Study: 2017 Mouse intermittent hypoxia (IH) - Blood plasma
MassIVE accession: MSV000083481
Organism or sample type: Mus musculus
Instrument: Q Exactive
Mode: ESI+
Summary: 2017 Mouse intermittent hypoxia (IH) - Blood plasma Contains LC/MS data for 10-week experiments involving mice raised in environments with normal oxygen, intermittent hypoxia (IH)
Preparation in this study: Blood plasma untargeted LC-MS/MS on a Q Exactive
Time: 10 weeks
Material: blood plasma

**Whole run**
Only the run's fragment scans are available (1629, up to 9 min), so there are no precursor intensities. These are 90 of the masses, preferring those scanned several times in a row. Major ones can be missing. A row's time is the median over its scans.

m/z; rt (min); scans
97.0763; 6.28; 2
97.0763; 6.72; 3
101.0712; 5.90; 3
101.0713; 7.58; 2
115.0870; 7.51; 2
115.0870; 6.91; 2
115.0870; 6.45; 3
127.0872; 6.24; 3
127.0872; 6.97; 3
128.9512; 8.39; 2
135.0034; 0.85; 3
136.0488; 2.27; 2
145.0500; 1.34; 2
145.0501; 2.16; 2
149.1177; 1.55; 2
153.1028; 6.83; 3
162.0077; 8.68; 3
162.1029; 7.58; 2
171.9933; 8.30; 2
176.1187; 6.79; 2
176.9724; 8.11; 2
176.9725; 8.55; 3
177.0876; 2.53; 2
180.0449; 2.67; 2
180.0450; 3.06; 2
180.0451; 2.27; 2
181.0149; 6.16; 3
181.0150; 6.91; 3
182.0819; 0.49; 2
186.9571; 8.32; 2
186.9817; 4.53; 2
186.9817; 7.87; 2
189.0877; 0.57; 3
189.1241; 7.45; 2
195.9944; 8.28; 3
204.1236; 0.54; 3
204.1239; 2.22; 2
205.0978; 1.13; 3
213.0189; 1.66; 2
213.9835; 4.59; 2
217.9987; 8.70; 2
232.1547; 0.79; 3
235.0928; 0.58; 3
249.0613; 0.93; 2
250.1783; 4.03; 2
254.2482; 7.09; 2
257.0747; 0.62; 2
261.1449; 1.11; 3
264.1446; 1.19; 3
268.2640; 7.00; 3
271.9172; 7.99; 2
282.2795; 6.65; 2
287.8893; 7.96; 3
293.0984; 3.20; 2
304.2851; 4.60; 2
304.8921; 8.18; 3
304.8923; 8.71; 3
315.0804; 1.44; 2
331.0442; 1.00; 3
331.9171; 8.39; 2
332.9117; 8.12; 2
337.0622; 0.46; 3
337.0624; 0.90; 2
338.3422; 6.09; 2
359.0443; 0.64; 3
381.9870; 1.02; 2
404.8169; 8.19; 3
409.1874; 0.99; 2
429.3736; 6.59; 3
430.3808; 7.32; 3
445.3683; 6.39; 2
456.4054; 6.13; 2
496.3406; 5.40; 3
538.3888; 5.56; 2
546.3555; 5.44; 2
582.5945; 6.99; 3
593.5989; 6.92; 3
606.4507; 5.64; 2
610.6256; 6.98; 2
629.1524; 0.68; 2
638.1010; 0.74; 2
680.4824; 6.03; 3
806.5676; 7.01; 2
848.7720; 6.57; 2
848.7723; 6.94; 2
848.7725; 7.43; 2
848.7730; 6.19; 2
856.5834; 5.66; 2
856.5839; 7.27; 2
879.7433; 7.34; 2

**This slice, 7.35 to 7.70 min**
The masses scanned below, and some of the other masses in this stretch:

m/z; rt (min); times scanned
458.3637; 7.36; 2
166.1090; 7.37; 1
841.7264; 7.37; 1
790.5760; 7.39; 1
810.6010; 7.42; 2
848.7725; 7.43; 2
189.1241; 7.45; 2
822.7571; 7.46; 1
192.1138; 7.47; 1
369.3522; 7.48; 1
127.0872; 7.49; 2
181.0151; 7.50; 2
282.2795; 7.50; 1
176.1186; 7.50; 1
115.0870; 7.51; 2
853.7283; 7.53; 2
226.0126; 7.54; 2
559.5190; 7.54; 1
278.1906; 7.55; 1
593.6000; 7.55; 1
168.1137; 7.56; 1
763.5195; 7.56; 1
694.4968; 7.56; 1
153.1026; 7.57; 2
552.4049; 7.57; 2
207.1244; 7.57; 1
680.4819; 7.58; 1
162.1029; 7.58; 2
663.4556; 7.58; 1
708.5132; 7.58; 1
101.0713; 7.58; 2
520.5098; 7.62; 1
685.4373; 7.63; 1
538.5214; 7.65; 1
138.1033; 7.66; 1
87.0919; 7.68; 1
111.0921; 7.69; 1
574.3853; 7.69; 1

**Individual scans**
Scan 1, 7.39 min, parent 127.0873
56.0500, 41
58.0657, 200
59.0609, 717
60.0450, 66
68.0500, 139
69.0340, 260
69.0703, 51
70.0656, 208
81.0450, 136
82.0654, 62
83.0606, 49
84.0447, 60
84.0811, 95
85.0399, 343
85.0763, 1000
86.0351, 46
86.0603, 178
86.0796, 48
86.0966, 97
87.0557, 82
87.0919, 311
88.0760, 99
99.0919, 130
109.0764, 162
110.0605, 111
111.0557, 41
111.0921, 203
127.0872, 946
Ion C6H11N2O+, likely [M+H]+ of C6H10N2O; structure open. (p = 0.87).
Chance of each structure for C6H10N2O [M+H]+: 0.19 2,4-dimethyl-4,5-dihydro-1H-pyrimidin-6-one, CC1=NC(C)CC(=O)N1 | 0.06 2,5-dimethyl-4,5-dihydro-1H-pyrimidin-6-one, CC1=NCC(C)C(=O)N1 | 0.75 not listed
Fragment ions: 56.0500 C3H6N+ (loss of C3H5NO) | 58.0657 C3H8N+ (loss of C3H3NO) | 59.0609 C2H7N2+ (loss of C4H4O) | 60.0450 C2H6NO+ (loss of C4H5N) | 68.0500 C4H6N+ (loss of C2H5NO) | 69.0340 C4H5O+ (loss of C2H6N2) | 69.0703 C5H9+ (loss of CH2N2O) | 70.0656 C4H8N+ (loss of C2H3NO) | 81.0450 C4H5N2+ (loss of C2H6O) | 82.0654 C5H8N+ (loss of CH3NO) | 83.0606 C4H7N2+ (loss of C2H4O) | 84.0447 C4H6NO+ (loss of C2H5N) | 84.0811 C5H10N+ (loss of HNCO) | 85.0399 C3H5N2O+ (loss of C3H6) | 85.0763 C4H9N2+ (loss of C2H2O) | 86.0603 C4H8NO+ (loss of C2H3N) | 87.0557 C3H7N2O+ (loss of C3H4) | 88.0760 C4H10NO+ (loss of C2HN) | 99.0919 C5H11N2+ (loss of CO) | 109.0764 C6H9N2+ (loss of H2O) | 110.0605 C6H8NO+ (loss of NH3) | 111.0557 C5H7N2O+ (loss of CH4) | 127.0872 precursor

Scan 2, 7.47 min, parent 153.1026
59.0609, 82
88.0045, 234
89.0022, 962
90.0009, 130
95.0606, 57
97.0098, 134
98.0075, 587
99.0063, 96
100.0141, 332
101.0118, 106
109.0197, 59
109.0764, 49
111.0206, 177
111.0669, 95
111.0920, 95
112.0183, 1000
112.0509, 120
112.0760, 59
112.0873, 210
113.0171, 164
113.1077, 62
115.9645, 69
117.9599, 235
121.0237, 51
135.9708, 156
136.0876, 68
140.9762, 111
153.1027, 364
Low-mass fragments fit 113.1077 C6H13N2+, 111.0920 C6H11N2+, 95.0606 C5H7N2+, 59.0609 C2H7N2+.

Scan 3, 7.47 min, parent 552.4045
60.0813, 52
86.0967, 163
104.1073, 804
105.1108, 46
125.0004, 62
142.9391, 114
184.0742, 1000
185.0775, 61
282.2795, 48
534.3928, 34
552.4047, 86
lysophosphatidylcholine; LPC 20:0; C28H58NO7P; [M+H]+. Branching and the place of the chain on the backbone are not determined.
Fragment ions: 60.0813 C3H10N+ | 86.0967 C5H12N+ | 104.1073 C5H14NO+ | 125.0004 C2H6O4P+ | 184.0742 C5H15NO4P+ | 282.2795 C18H36NO+ | 552.4047 precursor

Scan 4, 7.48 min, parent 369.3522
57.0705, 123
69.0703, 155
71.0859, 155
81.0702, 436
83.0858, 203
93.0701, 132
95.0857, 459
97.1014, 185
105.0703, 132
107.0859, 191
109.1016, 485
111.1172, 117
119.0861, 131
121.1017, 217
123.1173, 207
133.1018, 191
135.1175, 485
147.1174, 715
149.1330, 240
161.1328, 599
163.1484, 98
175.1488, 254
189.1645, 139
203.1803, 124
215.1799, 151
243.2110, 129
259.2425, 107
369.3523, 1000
Composition C27H45+; not identified further. (p = 1.00).
Fragment ions: 57.0705 C4H9+ | 69.0703 C5H9+ | 71.0859 C5H11+ | 81.0702 C6H9+ | 83.0858 C6H11+ | 93.0701 C7H9+ | 95.0857 C7H11+ | 97.1014 C7H13+ | 105.0703 C8H9+ | 107.0859 C8H11+ | 109.1016 C8H13+ | 111.1172 C8H15+ | 119.0861 C9H11+ | 121.1017 C9H13+ | 123.1173 C9H15+ | 133.1018 C10H13+ | 135.1175 C10H15+ | 147.1174 C11H15+ | 149.1330 C11H17+ | 161.1328 C12H17+ | 163.1484 C12H19+ | 175.1488 C13H19+ | 189.1645 C14H21+ | 203.1803 C15H23+ | 215.1799 C16H23+ | 243.2110 C18H27+ | 259.2425 C19H31+ | 369.3523 precursor

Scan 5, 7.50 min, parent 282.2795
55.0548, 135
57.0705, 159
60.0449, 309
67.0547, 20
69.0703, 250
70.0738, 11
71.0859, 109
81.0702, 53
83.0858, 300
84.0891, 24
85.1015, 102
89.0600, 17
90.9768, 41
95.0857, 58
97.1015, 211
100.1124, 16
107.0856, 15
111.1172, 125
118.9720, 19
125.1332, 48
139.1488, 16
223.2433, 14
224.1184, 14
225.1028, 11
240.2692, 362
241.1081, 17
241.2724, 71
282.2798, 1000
Composition C18H36NO+; not identified further. (p = 1.00).
Chance of each structure: 0.44 N-[(E)-hexadec-2-enyl]acetamide, CCCCCCCCCCCCCC=CCNC(C)=O as [M+H]+ | 0.08 N-[(2S,3R)-3-hydroxyhexadecan-2-yl]acetamide, CCCCCCCCCCCCCC(O)C(C)NC(C)=O as [M+H-H2O]+ | 0.48 not listed
Fragment ions: 55.0548 C4H7+ | 57.0705 C4H9+ | 60.0449 C2H6NO+ | 67.0547 C5H7+ | 69.0703 C5H9+ | 71.0859 C5H11+ | 81.0702 C6H9+ | 83.0858 C6H11+ | 85.1015 C6H13+ | 95.0857 C7H11+ | 97.1015 C7H13+ | 100.1124 C6H14N+ | 107.0856 C8H11+ | 111.1172 C8H15+ | 125.1332 C9H17+ | 139.1488 C10H19+ | 240.2692 C16H34N+ (loss of C2H2O) | 282.2798 precursor

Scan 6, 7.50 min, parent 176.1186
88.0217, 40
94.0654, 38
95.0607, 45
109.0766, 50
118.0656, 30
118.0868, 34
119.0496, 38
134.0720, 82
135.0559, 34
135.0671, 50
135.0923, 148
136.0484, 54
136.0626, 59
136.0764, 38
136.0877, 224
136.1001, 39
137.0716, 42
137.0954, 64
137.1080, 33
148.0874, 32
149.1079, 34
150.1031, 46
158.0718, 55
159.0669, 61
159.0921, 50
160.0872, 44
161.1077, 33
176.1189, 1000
Composition C10H14N3+; not identified further. (p = 0.99).
Fragment ions: 94.0654 C6H8N+ (loss of C4H6N2) | 95.0607 C5H7N2+ (loss of C5H7N) | 109.0766 C6H9N2+ (loss of C4H5N) | 118.0656 C8H8N+ (loss of C2H6N2) | 134.0720 C7H8N3+ (loss of C3H6) | 135.0923 C8H11N2+ (loss of C2H3N) | 136.0877 C7H10N3+ (loss of C3H4) | 136.1001 C8H12N2+• | 137.0954 C7H11N3+• | 137.1080 C8H13N2+ (loss of C2HN) | 148.0874 C8H10N3+ (loss of C2H4) | 149.1079 C9H13N2+ (loss of HCN) | 150.1031 C8H12N3+ (loss of C2H2) | 159.0921 C10H11N2+ (loss of NH3) | 160.0872 C9H10N3+ (loss of CH4) | 176.1189 precursor

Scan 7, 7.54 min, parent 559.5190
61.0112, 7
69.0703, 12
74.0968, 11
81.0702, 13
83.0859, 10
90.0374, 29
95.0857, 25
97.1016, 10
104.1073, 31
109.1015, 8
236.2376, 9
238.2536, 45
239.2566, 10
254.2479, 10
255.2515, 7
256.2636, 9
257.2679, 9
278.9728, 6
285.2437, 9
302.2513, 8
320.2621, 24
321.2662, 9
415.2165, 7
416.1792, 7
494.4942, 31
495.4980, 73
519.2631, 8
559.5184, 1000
Low-mass fragments fit 109.1015 C8H13+, 104.1073 C5H14NO+, 97.1016 C7H13+, 95.0857 C7H11+, 83.0859 C6H11+, 81.0702 C6H9+, 74.0968 C4H12N+, 69.0703 C5H9+. Commonly read as 104.1073 (choline), though other structures fit.

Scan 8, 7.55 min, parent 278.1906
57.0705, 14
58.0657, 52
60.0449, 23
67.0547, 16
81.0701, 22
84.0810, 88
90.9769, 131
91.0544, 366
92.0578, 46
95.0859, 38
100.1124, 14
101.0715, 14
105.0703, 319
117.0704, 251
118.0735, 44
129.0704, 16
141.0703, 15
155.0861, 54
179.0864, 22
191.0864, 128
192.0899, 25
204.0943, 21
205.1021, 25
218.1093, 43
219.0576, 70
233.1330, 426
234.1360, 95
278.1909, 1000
Composition C20H24N+; not identified further. (p = 1.00).
Fragment ions: 58.0657 C3H8N+ | 81.0701 C6H9+ | 84.0810 C5H10N+ | 91.0544 C7H7+ | 95.0859 C7H11+ | 105.0703 C8H9+ | 117.0704 C9H9+ | 155.0861 C12H11+ | 179.0864 C14H11+ (loss of C6H13N) | 191.0864 C15H11+ (loss of C5H13N) | 205.1021 C16H13+ (loss of C4H11N) | 218.1093 C17H14+• | 233.1330 C18H17+ (loss of C2H7N) | 278.1909 precursor

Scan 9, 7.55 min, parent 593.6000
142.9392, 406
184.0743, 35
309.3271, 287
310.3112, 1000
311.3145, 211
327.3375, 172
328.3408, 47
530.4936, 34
[M+H]+ of C38H76N2O2; probably CCCCCCCCCCCCCCCCCC(=O)NCCNC(=O)CCCCCCCCCCCCCCCCC or a near isomer. (p = 0.74). Likely class: Fatty Acyls.
Fragment ions: 309.3271 C20H41N2+ | 310.3112 C20H40NO+ | 327.3375 C20H43N2O+

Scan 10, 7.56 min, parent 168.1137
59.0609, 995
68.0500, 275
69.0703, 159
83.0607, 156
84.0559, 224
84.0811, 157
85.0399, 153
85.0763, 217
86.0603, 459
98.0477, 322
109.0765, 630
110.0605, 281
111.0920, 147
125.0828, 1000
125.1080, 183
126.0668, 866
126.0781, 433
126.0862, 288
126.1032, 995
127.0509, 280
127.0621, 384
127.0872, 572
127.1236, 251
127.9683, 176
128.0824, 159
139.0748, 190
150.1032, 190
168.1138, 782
Composition C8H14N3O+; not identified further. (p = 0.96).
Fragment ions: 59.0609 C2H7N2+ | 68.0500 C4H6N+ | 69.0703 C5H9+ (loss of C3H5N3O) | 83.0607 C4H7N2+ (loss of C4H7NO) | 84.0559 C3H6N3+ (loss of C5H8O) | 84.0811 C5H10N+ (loss of C3H4N2O) | 85.0399 C3H5N2O+ (loss of C5H9N) | 85.0763 C4H9N2+ (loss of C4H5NO) | 86.0603 C4H8NO+ (loss of C4H6N2) | 109.0765 C6H9N2+ (loss of C2H5NO) | 110.0605 C6H8NO+ (loss of C2H6N2) | 111.0920 C6H11N2+ (loss of C2H3NO) | 125.1080 C7H13N2+ (loss of HNCO) | 126.0668 C5H8N3O+ (loss of C3H6) | 126.1032 C6H12N3+ (loss of C2H2O) | 127.0872 C6H11N2O+ (loss of C2H3N) | 128.0824 C5H10N3O+ (loss of C3H4) | 139.0748 C6H9N3O+• | 150.1032 C8H12N3+ (loss of H2O) | 168.1138 precursor

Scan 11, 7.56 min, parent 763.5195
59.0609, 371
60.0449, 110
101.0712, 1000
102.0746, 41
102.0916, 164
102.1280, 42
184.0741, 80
Low-mass fragments fit 101.0712 C4H9N2O+, 60.0449 C2H6NO+, 59.0609 C2H7N2+.

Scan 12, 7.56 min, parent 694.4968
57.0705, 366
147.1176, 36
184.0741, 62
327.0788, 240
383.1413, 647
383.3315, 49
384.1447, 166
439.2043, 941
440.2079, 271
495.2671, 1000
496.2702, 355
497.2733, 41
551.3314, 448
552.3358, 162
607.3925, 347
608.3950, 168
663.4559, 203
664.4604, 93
Losses from the precursor: CH5N to 663.4559. Low-mass fragments fit 57.0705 C4H9+. Tentative formulas, best first: C36H74NO7P2+, score 0.12.

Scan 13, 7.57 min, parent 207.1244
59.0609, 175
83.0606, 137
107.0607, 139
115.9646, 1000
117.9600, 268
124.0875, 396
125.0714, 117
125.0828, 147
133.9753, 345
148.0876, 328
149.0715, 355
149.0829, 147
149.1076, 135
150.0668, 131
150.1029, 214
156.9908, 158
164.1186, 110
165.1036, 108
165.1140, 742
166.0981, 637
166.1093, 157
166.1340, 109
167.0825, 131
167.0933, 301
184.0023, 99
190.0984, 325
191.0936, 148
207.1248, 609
Ion formula probably C10H15N4O+. This ion alone may not settle the call. (p = 0.83).
Fragment ions: 59.0609 C2H7N2+ | 83.0606 C4H7N2+ | 107.0607 C6H7N2+ | 124.0875 C6H10N3+ (loss of C4H5NO) | 125.0714 C6H9N2O+ (loss of C4H6N2) | 125.0828 C5H9N4+ (loss of C5H6O) | 148.0876 C8H10N3+ (loss of C2H5NO) | 149.0715 C8H9N2O+ (loss of C2H6N2) | 149.0829 C7H9N4+ (loss of C3H6O) | 149.1076 C9H13N2+ (loss of CH2N2O) | 150.0668 C7H8N3O+ (loss of C3H7N) | 150.1029 C8H12N3+ (loss of C2H3NO) | 164.1186 C9H14N3+ (loss of HNCO) | 165.1036 C9H13N2O+ (loss of CH2N2) | 165.1140 C8H13N4+ (loss of C2H2O) | 166.0981 C8H12N3O+ (loss of C2H3N) | 167.0933 C7H11N4O+ (loss of C3H4) | 190.0984 C10H12N3O+ (loss of NH3) | 191.0936 C9H11N4O+ (loss of CH4) | 207.1248 precursor

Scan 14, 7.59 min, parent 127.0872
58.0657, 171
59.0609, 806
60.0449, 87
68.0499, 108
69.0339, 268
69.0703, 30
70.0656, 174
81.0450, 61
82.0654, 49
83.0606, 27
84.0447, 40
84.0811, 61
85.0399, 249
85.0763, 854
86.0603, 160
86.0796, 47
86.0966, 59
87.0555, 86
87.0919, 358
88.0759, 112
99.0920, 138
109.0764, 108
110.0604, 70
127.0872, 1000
Composition C6H11N2O+; not identified further. (p = 0.99).
Fragment ions: 58.0657 C3H8N+ (loss of C3H3NO) | 59.0609 C2H7N2+ (loss of C4H4O) | 60.0449 C2H6NO+ (loss of C4H5N) | 68.0499 C4H6N+ (loss of C2H5NO) | 69.0339 C4H5O+ (loss of C2H6N2) | 70.0656 C4H8N+ (loss of C2H3NO) | 81.0450 C4H5N2+ (loss of C2H6O) | 82.0654 C5H8N+ (loss of CH3NO) | 84.0447 C4H6NO+ (loss of C2H5N) | 84.0811 C5H10N+ (loss of HNCO) | 85.0399 C3H5N2O+ (loss of C3H6) | 85.0763 C4H9N2+ (loss of C2H2O) | 86.0603 C4H8NO+ (loss of C2H3N) | 87.0555 C3H7N2O+ (loss of C3H4) | 88.0759 C4H10NO+ (loss of C2HN) | 99.0920 C5H11N2+ (loss of CO) | 109.0764 C6H9N2+ (loss of H2O) | 110.0604 C6H8NO+ (loss of NH3) | 127.0872 precursor

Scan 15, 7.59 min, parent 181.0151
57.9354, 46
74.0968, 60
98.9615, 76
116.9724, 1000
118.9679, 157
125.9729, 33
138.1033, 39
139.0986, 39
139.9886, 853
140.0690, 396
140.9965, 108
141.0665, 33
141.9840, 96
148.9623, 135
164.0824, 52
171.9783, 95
Likely inorganic or metal-containing ion. (p = 0.80)

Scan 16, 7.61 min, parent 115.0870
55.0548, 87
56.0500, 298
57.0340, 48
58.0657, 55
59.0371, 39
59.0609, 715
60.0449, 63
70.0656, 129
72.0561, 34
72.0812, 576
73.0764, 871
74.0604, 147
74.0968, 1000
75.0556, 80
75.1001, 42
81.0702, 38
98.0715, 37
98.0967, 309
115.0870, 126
Ion C5H11N2O+, likely [M+H]+ of C5H10N2O; structure open. (p = 0.97).
Fragment ions: 55.0548 C4H7+ (loss of CH4N2O) | 56.0500 C3H6N+ (loss of C2H5NO) | 57.0340 C3H5O+ (loss of C2H6N2) | 58.0657 C3H8N+ (loss of C2H3NO) | 59.0609 C2H7N2+ (loss of C3H4O) | 60.0449 C2H6NO+ (loss of C3H5N) | 70.0656 C4H8N+ (loss of CH3NO) | 72.0812 C4H10N+ (loss of HNCO) | 73.0764 C3H9N2+ (loss of C2H2O) | 74.0604 C3H8NO+ (loss of C2H3N) | 75.0556 C2H7N2O+ (loss of C3H4) | 115.0870 precursor

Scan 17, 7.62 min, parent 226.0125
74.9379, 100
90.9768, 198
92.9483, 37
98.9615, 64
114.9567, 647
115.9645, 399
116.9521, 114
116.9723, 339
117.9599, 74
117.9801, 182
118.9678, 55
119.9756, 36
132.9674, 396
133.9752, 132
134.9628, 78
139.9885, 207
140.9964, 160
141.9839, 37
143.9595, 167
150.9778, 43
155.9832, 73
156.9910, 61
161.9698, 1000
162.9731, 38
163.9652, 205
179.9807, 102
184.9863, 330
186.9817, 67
Likely inorganic or metal-containing ion. (p = 0.80)

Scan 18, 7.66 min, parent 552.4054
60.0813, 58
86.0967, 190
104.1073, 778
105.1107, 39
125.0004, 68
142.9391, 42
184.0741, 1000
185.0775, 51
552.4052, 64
lysophosphatidylcholine; LPC 20:0; C28H58NO7P; [M+H]+. Branching and the place of the chain on the backbone are not determined.
Fragment ions: 60.0813 C3H10N+ | 86.0967 C5H12N+ | 104.1073 C5H14NO+ | 125.0004 C2H6O4P+ | 184.0741 C5H15NO4P+ | 552.4052 precursor

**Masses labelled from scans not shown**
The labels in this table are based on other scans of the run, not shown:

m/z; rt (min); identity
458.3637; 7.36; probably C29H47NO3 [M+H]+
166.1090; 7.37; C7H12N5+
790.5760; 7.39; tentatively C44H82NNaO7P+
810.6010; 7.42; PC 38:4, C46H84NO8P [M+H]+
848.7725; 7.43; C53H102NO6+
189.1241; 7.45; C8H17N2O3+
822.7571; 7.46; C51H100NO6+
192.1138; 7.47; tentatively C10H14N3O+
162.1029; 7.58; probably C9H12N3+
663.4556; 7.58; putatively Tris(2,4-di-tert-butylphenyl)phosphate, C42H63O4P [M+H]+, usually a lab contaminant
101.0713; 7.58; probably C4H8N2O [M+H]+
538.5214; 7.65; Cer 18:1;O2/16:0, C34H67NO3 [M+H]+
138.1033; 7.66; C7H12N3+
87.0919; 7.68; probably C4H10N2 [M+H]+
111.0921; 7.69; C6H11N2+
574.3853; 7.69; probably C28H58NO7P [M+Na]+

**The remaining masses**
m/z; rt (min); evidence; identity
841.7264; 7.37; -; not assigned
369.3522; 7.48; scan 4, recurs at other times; C27H45+ (perhaps background, or a peak's tail)
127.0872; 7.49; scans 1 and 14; probably C6H10N2O [M+H]+
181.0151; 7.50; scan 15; probably an inorganic or metal-containing ion
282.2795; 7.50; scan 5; C18H36NO+
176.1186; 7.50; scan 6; C10H14N3+
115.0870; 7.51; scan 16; probably C5H10N2O [M+H]+
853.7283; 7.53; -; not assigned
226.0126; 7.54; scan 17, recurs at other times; probably an inorganic or metal-containing ion (perhaps background, or a peak's tail)
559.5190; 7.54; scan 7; not assigned
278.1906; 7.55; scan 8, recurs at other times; C20H24N+ (perhaps background, or a peak's tail)
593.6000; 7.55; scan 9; likely CCCCCCCCCCCCCCCCCC(=O)NCCNC(=O)CCCCCCCCCCCCCCCCC or an isomer, C38H76N2O2 [M+H]+, usually a lab contaminant
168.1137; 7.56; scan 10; C8H14N3O+
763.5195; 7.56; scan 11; not assigned
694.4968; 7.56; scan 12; not assigned
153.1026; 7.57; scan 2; not assigned
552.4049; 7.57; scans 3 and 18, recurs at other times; LPC 20:0, C28H58NO7P [M+H]+ (perhaps background, or a peak's tail)
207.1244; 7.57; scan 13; tentatively C10H15N4O+
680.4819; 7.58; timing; probably [M+NH4]+ of the molecule that gives 663.4556 (putatively Tris(2,4-di-tert-butylphenyl)phosphate), usually a lab contaminant
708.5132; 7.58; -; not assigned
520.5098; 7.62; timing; probably [M+H-H2O]+ of the molecule that gives 538.5214 (Cer 18:1;O2/16:0)
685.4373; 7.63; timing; probably [M+Na]+ of the molecule that gives 663.4556 (putatively Tris(2,4-di-tert-butylphenyl)phosphate), usually a lab contaminant

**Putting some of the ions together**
- At 7.58 min, 3 masses probably come from one molecule, putatively Tris(2,4-di-tert-butylphenyl)phosphate (C42H63O4P), usually a lab contaminant: 663.4556 [M+H]+, 685.4373 [M+Na]+ and 680.4819 [M+NH4]+.
- At 7.65 min, 2 masses probably come from one molecule, Cer 18:1;O2/16:0 (C34H67NO3): 538.5214 [M+H]+ and 520.5098 [M+H-H2O]+.